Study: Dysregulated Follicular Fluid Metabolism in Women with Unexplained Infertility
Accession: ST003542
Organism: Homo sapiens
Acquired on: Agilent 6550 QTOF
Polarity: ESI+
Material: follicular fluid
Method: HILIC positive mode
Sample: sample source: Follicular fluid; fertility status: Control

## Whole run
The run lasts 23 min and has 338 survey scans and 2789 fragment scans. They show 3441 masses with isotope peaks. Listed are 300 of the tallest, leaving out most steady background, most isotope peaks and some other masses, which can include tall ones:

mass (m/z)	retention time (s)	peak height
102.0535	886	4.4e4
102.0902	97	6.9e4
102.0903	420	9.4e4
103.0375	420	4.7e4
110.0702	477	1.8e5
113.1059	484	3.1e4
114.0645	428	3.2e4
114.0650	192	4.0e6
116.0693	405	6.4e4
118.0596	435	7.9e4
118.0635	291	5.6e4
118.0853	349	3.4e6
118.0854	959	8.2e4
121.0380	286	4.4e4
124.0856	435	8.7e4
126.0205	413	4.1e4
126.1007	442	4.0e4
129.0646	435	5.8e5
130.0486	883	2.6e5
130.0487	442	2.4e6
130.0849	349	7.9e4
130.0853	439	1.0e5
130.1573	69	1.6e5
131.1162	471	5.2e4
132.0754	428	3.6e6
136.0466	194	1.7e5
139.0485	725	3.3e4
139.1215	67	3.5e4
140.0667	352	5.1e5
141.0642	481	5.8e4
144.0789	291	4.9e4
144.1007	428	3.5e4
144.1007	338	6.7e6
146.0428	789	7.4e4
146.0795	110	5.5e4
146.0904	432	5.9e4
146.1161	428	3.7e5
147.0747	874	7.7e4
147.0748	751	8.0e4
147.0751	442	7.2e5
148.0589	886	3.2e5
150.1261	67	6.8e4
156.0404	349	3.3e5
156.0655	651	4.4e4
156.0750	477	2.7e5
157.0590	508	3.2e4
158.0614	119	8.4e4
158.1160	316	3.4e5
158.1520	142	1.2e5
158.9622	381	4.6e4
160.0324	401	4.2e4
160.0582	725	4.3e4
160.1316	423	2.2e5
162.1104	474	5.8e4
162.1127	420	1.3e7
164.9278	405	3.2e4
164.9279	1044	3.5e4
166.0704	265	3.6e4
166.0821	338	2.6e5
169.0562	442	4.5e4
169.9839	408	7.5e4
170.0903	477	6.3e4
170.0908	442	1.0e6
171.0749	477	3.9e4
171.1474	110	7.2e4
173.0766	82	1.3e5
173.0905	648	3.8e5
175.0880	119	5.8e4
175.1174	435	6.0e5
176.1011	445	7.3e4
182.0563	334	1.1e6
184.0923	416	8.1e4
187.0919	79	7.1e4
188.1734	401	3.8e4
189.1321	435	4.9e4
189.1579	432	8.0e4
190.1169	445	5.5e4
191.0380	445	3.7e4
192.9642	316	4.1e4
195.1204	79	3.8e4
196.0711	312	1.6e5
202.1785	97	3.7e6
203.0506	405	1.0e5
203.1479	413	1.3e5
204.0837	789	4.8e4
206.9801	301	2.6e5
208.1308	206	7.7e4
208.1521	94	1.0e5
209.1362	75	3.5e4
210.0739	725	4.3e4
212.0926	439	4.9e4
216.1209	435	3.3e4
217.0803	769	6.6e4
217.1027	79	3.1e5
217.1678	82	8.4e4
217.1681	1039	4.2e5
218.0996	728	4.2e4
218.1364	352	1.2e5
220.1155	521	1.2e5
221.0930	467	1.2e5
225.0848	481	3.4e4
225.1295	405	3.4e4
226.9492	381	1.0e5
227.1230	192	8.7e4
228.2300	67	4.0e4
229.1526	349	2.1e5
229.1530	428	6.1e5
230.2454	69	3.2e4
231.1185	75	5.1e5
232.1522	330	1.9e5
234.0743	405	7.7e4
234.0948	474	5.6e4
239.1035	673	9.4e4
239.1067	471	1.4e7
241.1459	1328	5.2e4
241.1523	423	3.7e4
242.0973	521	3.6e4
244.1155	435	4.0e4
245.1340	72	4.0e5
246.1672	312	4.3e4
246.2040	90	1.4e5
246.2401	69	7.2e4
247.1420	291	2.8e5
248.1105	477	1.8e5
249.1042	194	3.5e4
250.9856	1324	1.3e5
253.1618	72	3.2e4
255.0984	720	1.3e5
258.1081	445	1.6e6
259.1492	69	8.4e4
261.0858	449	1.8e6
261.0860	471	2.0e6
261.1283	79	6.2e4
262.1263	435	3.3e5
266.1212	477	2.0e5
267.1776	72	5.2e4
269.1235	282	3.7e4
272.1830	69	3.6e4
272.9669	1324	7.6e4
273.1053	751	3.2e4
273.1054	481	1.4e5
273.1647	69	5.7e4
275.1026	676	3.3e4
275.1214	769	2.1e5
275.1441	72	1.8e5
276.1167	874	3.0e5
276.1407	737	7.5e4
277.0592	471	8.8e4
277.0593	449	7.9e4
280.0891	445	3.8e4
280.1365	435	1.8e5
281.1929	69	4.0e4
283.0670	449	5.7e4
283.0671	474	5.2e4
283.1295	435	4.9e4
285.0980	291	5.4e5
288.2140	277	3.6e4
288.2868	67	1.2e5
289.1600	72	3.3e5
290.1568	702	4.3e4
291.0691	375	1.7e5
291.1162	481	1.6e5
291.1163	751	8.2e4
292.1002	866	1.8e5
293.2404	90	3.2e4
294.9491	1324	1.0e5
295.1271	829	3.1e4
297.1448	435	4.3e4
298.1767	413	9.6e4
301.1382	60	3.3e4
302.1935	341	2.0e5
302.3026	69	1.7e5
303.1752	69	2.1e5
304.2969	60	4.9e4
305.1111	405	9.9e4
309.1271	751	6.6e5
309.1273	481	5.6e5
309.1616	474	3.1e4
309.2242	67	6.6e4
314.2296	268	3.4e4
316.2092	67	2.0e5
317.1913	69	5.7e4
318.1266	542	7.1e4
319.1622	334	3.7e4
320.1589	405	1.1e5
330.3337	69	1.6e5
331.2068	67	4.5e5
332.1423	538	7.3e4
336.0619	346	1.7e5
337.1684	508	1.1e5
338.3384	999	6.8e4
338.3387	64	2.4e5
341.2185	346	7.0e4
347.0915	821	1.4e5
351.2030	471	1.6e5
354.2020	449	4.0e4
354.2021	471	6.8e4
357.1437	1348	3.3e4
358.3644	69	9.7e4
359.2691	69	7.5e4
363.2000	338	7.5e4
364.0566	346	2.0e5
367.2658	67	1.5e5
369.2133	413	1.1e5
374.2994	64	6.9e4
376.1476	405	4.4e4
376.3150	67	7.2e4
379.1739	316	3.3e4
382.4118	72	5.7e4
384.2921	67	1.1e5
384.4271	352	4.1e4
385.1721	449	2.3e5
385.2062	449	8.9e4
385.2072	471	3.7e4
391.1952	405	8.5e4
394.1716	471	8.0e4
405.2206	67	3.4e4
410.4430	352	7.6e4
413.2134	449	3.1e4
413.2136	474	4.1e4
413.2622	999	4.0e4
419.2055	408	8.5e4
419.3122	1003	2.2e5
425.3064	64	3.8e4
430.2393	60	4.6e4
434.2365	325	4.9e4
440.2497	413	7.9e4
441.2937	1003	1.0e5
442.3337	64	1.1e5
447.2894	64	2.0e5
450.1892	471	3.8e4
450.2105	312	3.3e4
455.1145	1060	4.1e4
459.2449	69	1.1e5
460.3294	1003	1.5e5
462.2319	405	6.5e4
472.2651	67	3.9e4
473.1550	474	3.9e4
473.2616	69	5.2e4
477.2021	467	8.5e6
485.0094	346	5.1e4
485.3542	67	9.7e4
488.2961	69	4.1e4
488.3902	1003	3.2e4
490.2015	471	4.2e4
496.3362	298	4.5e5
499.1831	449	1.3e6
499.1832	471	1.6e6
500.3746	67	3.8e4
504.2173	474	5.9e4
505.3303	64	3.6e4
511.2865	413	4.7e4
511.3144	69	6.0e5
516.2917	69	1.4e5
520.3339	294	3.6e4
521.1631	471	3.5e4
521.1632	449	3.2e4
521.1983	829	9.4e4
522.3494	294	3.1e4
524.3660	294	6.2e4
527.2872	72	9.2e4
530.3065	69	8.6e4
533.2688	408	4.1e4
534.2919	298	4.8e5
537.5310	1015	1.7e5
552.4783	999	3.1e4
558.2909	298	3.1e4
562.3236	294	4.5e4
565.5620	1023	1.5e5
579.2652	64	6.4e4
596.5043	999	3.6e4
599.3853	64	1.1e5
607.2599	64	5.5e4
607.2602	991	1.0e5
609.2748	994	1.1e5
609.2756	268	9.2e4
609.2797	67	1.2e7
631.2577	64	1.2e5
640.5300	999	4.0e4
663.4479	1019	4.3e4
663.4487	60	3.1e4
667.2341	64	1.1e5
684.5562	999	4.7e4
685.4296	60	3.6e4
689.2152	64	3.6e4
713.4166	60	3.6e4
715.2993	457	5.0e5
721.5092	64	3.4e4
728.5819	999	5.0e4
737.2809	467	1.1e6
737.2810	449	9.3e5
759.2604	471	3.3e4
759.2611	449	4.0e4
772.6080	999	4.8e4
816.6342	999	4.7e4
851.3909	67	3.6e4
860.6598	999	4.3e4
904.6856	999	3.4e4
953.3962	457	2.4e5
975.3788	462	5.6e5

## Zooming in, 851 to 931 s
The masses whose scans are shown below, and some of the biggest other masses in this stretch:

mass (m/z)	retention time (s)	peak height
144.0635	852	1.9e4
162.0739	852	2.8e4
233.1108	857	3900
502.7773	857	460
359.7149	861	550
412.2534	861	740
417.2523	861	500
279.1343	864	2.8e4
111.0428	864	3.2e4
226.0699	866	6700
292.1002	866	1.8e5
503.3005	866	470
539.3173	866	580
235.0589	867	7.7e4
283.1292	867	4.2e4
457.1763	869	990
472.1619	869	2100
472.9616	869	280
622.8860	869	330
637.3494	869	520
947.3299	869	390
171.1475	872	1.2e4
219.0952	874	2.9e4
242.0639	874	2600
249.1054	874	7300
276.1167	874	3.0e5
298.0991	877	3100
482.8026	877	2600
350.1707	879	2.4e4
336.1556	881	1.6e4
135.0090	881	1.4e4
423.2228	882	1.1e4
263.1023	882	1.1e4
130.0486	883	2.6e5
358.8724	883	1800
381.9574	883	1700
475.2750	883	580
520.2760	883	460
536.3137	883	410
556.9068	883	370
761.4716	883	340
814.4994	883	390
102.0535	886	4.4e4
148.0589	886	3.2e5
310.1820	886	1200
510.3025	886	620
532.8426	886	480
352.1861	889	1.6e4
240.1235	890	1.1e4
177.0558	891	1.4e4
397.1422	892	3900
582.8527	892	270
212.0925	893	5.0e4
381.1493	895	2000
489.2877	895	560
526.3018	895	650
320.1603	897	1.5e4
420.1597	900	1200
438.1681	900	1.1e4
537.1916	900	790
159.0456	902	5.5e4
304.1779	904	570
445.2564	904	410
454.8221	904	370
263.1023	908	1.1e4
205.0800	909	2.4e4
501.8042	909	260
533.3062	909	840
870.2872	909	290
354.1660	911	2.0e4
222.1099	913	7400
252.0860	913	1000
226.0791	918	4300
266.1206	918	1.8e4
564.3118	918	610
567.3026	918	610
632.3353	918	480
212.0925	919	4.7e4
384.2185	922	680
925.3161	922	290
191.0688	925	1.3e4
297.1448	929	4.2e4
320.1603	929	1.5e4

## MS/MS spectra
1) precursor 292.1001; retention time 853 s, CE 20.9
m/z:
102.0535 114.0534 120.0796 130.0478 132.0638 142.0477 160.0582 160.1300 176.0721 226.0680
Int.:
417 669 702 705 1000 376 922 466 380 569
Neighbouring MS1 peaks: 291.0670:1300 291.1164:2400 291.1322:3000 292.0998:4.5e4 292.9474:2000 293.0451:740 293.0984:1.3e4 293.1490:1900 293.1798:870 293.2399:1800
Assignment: The ion is C11H18NO8+.
Peak assignments: 102.0535 C4H8NO2+; 114.0534 C5H8NO2+; 120.0796 C8H10N+; 130.0478 C5H8NO3+; 132.0638 C5H10NO3+; 142.0477 C6H8NO3+; 160.0582 C6H10NO4+; 226.0680 C10H12NO5+

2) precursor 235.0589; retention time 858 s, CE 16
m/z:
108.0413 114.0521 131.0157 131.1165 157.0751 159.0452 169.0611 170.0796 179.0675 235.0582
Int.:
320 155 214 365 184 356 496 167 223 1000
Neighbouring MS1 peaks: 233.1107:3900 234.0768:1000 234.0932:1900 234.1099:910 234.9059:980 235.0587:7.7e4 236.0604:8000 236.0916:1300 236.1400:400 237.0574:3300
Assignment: No annotation.

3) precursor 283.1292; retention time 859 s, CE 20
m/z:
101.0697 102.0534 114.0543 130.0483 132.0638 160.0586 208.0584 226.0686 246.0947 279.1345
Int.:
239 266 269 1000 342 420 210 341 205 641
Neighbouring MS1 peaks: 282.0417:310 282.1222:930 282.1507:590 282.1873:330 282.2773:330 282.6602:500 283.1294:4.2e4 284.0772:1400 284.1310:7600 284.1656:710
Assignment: C10H23N2O5S+; most likely C10H22N2O5S as [M+H]+. No structure assigned. A better scan would help confirm this.
Peak assignments: 101.0697 C4H9N2O+; 102.0534 C4H8NO2+; 114.0543 C5H8NO2+; 130.0483 C5H8NO3+; 132.0638 C5H10NO3+; 160.0586 C6H10NO4+

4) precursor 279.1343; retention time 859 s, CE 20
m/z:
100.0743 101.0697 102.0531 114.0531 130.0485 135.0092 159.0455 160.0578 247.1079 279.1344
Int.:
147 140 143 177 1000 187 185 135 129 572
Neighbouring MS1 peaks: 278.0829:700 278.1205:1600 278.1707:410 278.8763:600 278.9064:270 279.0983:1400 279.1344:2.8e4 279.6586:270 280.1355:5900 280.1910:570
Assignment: Losses from the precursor: CH4O to 247.1079. Low-mass fragments fit 130.0485 C5H8NO3+, 114.0531 C5H8NO2+, 101.0697 C4H9N2O+.

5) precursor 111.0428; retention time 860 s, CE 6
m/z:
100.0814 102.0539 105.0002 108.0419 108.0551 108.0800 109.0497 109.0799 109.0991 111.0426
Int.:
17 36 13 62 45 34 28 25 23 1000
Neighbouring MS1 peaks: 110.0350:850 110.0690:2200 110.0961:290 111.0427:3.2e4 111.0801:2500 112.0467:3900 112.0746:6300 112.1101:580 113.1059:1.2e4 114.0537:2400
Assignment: No confident match or formula.

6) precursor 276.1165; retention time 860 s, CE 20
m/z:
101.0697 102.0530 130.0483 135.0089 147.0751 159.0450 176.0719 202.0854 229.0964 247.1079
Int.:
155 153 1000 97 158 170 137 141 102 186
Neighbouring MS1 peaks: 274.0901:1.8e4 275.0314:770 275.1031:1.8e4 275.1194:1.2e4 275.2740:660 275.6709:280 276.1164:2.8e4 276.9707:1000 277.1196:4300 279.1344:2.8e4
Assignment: The ion is C10H18N3O6+. Likely class: Carboxylic acids and derivatives.
Peak assignments: 101.0697 C4H9N2O+; 130.0483 C5H8NO3+; 147.0751 C5H11N2O3+

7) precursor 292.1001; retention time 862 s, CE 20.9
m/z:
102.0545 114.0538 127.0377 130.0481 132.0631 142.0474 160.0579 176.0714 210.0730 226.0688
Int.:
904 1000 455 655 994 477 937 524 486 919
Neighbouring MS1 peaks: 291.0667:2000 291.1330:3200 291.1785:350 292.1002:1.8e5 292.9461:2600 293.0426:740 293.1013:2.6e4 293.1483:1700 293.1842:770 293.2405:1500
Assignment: Tentative composition C11H18NO8+.

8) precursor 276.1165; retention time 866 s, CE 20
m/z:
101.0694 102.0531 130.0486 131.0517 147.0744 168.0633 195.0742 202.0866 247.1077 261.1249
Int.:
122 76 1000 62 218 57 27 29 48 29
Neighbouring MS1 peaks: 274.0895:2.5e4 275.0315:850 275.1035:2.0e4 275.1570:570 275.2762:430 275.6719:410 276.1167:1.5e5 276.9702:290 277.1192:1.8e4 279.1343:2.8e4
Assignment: The ion is C10H18N3O6+. Likely class: Carboxylic acids and derivatives.
Peak assignments: 101.0694 C4H9N2O+; 130.0486 C5H8NO3+; 147.0744 C5H11N2O3+; 168.0633 C8H10NO3+

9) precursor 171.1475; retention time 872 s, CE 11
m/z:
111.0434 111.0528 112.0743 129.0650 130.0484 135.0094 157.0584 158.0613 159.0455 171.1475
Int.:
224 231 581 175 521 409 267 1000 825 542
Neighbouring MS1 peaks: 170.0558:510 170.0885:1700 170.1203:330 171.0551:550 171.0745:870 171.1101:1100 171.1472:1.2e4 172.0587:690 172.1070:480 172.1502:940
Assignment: Tentative composition C9H19N2O+. The call may need more than this one scan. Much of the strong signal is not assigned to this ion.

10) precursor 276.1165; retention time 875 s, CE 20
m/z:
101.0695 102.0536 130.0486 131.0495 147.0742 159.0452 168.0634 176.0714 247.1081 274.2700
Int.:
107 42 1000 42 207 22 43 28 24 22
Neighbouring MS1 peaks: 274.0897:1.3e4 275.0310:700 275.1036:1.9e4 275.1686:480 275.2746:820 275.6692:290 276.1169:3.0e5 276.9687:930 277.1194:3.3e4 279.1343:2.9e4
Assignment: The ion is C10H18N3O6+. Likely class: Carboxylic acids and derivatives.
Peak assignments: 101.0695 C4H9N2O+; 102.0536 C4H8NO2+; 130.0486 C5H8NO3+; 168.0634 C8H10NO3+

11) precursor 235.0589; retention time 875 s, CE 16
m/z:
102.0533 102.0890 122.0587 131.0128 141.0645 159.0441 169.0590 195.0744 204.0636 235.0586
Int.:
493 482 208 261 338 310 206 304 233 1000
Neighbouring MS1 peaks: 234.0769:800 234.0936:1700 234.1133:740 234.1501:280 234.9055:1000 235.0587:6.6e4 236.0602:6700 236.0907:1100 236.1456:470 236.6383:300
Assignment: Low-mass fragments fit 169.0590 C7H9N2O3+, 141.0645 C6H9N2O2+, 102.0533 C4H8NO2+.

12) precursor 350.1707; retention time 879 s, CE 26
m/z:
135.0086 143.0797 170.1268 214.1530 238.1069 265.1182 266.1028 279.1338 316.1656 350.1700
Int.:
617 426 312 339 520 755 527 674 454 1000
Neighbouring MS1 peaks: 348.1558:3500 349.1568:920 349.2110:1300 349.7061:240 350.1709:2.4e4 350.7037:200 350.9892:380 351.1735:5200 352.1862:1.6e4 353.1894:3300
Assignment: Low-mass fragments fit 170.1268 C8H16N3O+, 143.0797 C6H11N2O2+.

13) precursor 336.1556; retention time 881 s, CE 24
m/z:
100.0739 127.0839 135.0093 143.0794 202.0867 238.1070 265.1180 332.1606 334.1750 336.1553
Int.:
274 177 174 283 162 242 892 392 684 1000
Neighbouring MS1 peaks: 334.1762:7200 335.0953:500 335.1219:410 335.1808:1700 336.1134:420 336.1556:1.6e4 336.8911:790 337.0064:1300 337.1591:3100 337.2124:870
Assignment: Low-mass fragments fit 143.0794 C6H11N2O2+.

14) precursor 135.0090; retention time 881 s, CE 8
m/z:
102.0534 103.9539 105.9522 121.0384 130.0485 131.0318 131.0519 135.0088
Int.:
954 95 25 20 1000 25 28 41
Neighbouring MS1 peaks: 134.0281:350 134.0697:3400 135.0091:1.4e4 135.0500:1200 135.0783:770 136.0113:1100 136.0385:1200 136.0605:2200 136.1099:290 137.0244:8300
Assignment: Unknown.

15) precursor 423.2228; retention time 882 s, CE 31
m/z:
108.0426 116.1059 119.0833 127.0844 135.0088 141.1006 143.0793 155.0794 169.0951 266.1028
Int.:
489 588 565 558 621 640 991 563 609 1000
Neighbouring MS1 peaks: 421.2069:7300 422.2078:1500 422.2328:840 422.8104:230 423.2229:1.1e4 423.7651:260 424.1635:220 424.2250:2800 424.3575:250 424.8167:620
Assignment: Unassigned.

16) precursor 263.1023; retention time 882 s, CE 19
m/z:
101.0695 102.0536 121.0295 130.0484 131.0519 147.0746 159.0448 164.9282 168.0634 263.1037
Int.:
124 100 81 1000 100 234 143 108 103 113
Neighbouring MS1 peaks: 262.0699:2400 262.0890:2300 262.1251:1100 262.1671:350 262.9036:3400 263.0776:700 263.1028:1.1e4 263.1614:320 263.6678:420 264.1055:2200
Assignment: Low-mass fragments fit 147.0746 C5H11N2O3+, 130.0484 C5H8NO3+, 102.0536 C4H8NO2+, 101.0695 C4H9N2O+. Candidate ion formulas, none certain: C13H15N2O4+, score 0.08.

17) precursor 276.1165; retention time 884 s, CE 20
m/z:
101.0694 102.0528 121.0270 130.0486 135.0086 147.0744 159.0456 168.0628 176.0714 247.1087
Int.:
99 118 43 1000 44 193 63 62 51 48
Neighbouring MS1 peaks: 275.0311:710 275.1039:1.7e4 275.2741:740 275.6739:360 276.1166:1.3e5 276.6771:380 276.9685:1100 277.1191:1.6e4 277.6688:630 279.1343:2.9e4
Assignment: The ion is C10H18N3O6+. Likely class: Carboxylic acids and derivatives.
Peak assignments: 101.0694 C4H9N2O+; 121.0270 C7H5O2+; 130.0486 C5H8NO3+; 147.0744 C5H11N2O3+

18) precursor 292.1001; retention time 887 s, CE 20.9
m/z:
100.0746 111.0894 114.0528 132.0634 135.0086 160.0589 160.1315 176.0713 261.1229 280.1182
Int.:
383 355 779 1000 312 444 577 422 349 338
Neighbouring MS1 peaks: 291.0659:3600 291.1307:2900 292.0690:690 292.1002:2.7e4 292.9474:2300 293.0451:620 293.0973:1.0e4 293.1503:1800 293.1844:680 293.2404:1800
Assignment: Tentative composition C11H18NO8+. A better scan would help confirm this.

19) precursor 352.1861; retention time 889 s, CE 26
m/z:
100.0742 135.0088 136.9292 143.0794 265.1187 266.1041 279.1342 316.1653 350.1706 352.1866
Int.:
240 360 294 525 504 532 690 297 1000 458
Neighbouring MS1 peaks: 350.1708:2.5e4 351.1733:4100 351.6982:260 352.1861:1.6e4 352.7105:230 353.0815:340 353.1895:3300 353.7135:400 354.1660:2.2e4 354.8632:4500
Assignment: Losses from the precursor: 2 H2O to 316.1653.

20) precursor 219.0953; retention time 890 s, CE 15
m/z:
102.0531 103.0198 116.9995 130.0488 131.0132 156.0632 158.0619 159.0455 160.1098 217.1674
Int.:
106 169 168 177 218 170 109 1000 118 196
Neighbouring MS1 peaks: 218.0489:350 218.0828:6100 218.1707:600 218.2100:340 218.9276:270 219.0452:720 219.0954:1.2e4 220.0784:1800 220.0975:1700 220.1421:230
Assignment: Tentative composition C8H15N2O5+. The call may need more than this one scan. Much of the strong signal is not assigned to this ion.

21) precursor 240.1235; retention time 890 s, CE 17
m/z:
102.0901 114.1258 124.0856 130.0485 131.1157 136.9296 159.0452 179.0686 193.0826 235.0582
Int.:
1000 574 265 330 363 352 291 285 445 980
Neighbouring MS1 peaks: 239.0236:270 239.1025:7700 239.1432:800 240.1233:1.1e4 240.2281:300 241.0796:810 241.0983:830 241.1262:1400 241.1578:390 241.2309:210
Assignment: Low-mass fragments fit 130.0485 C5H8NO3+, 124.0856 C6H10N3+, 114.1258 C7H16N+.

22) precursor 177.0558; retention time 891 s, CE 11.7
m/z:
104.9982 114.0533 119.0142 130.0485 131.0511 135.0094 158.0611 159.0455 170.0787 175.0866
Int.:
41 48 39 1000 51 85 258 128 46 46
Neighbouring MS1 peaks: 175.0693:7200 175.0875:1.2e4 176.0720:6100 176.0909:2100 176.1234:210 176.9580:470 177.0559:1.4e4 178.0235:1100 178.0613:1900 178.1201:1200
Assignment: Reads as iron adduct ion (FeC6H17O2+).

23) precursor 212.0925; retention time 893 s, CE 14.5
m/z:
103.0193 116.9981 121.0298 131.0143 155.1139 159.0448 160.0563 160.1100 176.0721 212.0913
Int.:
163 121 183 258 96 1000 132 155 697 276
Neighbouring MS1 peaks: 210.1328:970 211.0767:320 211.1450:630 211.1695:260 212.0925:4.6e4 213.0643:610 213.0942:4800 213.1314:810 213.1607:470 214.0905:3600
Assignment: Losses from the precursor: 2 H2O to 176.0721, C3H9NO2 to 121.0298.

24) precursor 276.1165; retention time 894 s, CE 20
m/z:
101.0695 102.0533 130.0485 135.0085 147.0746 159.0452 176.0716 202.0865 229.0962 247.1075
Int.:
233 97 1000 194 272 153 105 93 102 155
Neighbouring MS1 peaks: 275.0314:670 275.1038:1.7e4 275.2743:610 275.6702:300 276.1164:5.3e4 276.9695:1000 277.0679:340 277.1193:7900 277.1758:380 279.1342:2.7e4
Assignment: The ion is C10H18N3O6+. Likely class: Carboxylic acids and derivatives.
Peak assignments: 101.0695 C4H9N2O+; 102.0533 C4H8NO2+; 130.0485 C5H8NO3+; 147.0746 C5H11N2O3+

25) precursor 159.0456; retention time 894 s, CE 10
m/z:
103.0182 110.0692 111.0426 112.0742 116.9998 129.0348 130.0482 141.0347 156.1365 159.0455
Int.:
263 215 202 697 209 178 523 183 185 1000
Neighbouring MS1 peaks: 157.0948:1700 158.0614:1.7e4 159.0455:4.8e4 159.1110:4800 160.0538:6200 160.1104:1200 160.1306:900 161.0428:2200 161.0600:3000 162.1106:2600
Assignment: Losses from the precursor: H2O to 141.0347, CH2O to 129.0348, C3H6 to 116.9998, CH4S to 111.0426.

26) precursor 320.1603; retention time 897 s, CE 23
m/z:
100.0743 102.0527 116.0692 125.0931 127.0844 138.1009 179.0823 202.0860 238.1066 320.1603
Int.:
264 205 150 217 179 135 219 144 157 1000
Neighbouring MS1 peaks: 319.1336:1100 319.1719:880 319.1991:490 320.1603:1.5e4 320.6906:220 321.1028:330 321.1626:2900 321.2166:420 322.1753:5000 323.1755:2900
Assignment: Low-mass fragments fit 138.1009 C7H12N3+, 116.0692 C5H10NO2+.

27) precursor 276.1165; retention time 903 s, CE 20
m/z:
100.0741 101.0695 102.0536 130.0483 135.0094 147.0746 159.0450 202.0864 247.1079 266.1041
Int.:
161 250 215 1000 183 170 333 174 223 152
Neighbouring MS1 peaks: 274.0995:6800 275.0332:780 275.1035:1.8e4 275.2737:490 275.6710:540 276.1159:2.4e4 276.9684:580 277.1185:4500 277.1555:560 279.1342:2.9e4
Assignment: The ion is C10H18N3O6+. Likely class: Carboxylic acids and derivatives. A better scan would help confirm this.
Peak assignments: 100.0741 C5H10NO+; 101.0695 C4H9N2O+; 102.0536 C4H8NO2+; 130.0483 C5H8NO3+; 147.0746 C5H11N2O3+

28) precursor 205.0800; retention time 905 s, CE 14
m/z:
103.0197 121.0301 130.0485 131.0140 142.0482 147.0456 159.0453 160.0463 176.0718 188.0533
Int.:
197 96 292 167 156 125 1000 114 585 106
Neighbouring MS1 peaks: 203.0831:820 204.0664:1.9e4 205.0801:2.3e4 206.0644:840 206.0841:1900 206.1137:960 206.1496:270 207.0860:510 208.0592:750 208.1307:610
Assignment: Tentative composition C7H13N2O5+. The call may need more than this one scan. Much of the strong signal is not assigned to this ion.

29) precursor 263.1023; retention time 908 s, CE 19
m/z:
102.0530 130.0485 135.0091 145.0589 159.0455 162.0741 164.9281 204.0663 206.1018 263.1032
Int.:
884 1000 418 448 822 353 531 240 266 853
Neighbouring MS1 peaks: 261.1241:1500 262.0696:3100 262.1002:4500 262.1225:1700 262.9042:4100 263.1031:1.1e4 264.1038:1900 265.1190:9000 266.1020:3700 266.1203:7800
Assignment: Low-mass fragments fit 145.0589 C5H9N2O3+, 130.0485 C5H8NO3+.

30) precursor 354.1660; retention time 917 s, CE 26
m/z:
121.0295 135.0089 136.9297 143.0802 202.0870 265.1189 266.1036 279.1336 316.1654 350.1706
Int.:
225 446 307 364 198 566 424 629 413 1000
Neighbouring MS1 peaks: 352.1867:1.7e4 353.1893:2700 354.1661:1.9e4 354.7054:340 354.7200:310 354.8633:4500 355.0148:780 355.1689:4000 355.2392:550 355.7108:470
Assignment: Losses from the precursor: C2H5NO2 to 279.1336. Low-mass fragments fit 143.0802 C6H11N2O2+.

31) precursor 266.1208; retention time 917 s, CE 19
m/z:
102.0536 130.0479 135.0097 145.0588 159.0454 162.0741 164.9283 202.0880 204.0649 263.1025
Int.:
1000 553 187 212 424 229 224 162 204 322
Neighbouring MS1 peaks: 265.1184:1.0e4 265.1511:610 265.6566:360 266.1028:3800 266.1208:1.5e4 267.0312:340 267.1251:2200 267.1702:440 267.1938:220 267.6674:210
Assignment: Low-mass fragments fit 145.0588 C5H9N2O3+, 130.0479 C5H8NO3+, 102.0536 C4H8NO2+.

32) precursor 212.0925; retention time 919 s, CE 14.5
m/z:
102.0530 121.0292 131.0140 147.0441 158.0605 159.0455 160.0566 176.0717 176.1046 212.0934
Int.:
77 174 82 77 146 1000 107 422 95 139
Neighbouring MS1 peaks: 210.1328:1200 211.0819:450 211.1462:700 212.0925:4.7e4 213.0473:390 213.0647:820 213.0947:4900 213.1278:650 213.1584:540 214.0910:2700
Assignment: Losses from the precursor: 2 H2O to 176.0717, 3 H2O to 158.0605, C3H9NO2 to 121.0292. Candidate ion formulas, none certain: C7H18NO4S+, score 0.21.

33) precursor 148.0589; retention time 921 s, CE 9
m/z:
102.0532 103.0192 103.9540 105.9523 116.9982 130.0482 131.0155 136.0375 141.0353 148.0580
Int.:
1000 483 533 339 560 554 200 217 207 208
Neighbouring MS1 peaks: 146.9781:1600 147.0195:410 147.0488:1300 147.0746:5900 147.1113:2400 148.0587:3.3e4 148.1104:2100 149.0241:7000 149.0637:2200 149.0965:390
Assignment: The ion is C5H10NO4+. A better scan would help confirm this. Much of the strong signal is not assigned to this ion.

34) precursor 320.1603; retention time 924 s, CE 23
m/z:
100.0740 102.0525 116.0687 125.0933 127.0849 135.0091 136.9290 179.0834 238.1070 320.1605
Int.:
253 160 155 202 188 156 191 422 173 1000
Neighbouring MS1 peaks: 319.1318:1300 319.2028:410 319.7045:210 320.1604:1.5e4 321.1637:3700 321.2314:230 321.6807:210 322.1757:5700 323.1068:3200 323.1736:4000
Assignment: Unassigned.

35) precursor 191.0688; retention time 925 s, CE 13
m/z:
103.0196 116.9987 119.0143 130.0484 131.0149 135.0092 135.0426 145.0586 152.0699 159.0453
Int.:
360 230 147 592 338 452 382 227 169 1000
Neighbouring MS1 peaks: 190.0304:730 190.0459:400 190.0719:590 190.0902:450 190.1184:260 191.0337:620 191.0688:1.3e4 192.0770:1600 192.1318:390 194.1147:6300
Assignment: No confident match or formula.

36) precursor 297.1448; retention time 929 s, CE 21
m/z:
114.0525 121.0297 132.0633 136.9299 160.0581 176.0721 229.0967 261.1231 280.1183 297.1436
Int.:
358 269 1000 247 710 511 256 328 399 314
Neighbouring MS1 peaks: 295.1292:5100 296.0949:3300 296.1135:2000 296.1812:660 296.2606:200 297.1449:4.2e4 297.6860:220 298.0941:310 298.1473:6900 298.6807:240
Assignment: Losses from the precursor: NH3 to 280.1183, 2 H2O to 261.1231.

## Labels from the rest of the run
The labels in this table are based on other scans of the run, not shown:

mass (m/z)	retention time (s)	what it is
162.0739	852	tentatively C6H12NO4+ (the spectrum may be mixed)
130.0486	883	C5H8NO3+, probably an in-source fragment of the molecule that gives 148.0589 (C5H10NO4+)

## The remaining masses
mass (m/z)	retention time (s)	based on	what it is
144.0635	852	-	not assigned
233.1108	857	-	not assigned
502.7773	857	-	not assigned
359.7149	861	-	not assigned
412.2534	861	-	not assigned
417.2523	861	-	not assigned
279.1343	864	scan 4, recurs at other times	not assigned (perhaps background, or a peak's tail)
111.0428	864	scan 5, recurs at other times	not assigned (perhaps background, or a peak's tail)
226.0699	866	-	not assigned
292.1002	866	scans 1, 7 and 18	C11H18NO8+
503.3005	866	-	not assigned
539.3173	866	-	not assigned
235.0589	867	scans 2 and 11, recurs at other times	not assigned (perhaps background, or a peak's tail)
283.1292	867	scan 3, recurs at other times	probably C10H22N2O5S [M+H]+ (perhaps background, or a peak's tail)
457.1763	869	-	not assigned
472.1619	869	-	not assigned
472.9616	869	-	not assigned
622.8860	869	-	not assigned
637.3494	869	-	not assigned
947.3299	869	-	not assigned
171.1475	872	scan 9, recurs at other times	tentatively C9H19N2O+ (the spectrum may be mixed) (perhaps background, or a peak's tail)
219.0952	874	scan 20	tentatively C8H15N2O5+ (the spectrum may be mixed)
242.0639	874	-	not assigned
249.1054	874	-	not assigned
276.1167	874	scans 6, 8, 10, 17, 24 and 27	C10H18N3O6+
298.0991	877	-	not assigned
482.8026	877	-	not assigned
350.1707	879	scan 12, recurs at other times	not assigned (perhaps background, or a peak's tail)
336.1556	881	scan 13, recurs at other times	not assigned (perhaps background, or a peak's tail)
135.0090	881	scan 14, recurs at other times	not assigned (perhaps background, or a peak's tail)
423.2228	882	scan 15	not assigned
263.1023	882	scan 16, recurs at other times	not assigned (perhaps background, or a peak's tail)
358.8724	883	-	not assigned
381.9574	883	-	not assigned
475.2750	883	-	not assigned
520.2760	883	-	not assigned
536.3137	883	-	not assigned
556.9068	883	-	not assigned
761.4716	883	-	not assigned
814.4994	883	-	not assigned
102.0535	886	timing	probably an in-source fragment of the molecule that gives 148.0589 (C5H10NO4+)
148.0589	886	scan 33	probably C5H10NO4+ (the spectrum may be mixed)
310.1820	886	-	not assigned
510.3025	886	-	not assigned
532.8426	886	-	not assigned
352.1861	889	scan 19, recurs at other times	not assigned (perhaps background, or a peak's tail)
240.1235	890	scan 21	not assigned
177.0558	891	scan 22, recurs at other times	probably an iron adduct ion (perhaps background, or a peak's tail)
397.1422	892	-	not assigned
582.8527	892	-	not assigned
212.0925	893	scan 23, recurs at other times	not assigned (perhaps background, or a peak's tail)
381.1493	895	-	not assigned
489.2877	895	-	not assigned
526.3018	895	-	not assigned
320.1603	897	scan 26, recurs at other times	not assigned (perhaps background, or a peak's tail)
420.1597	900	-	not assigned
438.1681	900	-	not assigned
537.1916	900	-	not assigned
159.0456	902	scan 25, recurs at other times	not assigned (perhaps background, or a peak's tail)
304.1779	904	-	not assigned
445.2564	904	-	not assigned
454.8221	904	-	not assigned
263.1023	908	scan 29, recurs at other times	not assigned (perhaps background, or a peak's tail)
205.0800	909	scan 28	tentatively C7H13N2O5+ (the spectrum may be mixed)
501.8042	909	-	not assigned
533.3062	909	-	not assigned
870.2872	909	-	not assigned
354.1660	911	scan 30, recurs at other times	not assigned (perhaps background, or a peak's tail)
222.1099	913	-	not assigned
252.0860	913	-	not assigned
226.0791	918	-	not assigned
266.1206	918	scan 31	not assigned
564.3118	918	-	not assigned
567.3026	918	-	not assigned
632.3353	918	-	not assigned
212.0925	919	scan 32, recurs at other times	not assigned (perhaps background, or a peak's tail)
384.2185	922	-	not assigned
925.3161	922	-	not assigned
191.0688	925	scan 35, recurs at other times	not assigned (perhaps background, or a peak's tail)
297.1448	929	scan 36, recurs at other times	not assigned (perhaps background, or a peak's tail)
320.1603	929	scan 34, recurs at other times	not assigned (perhaps background, or a peak's tail)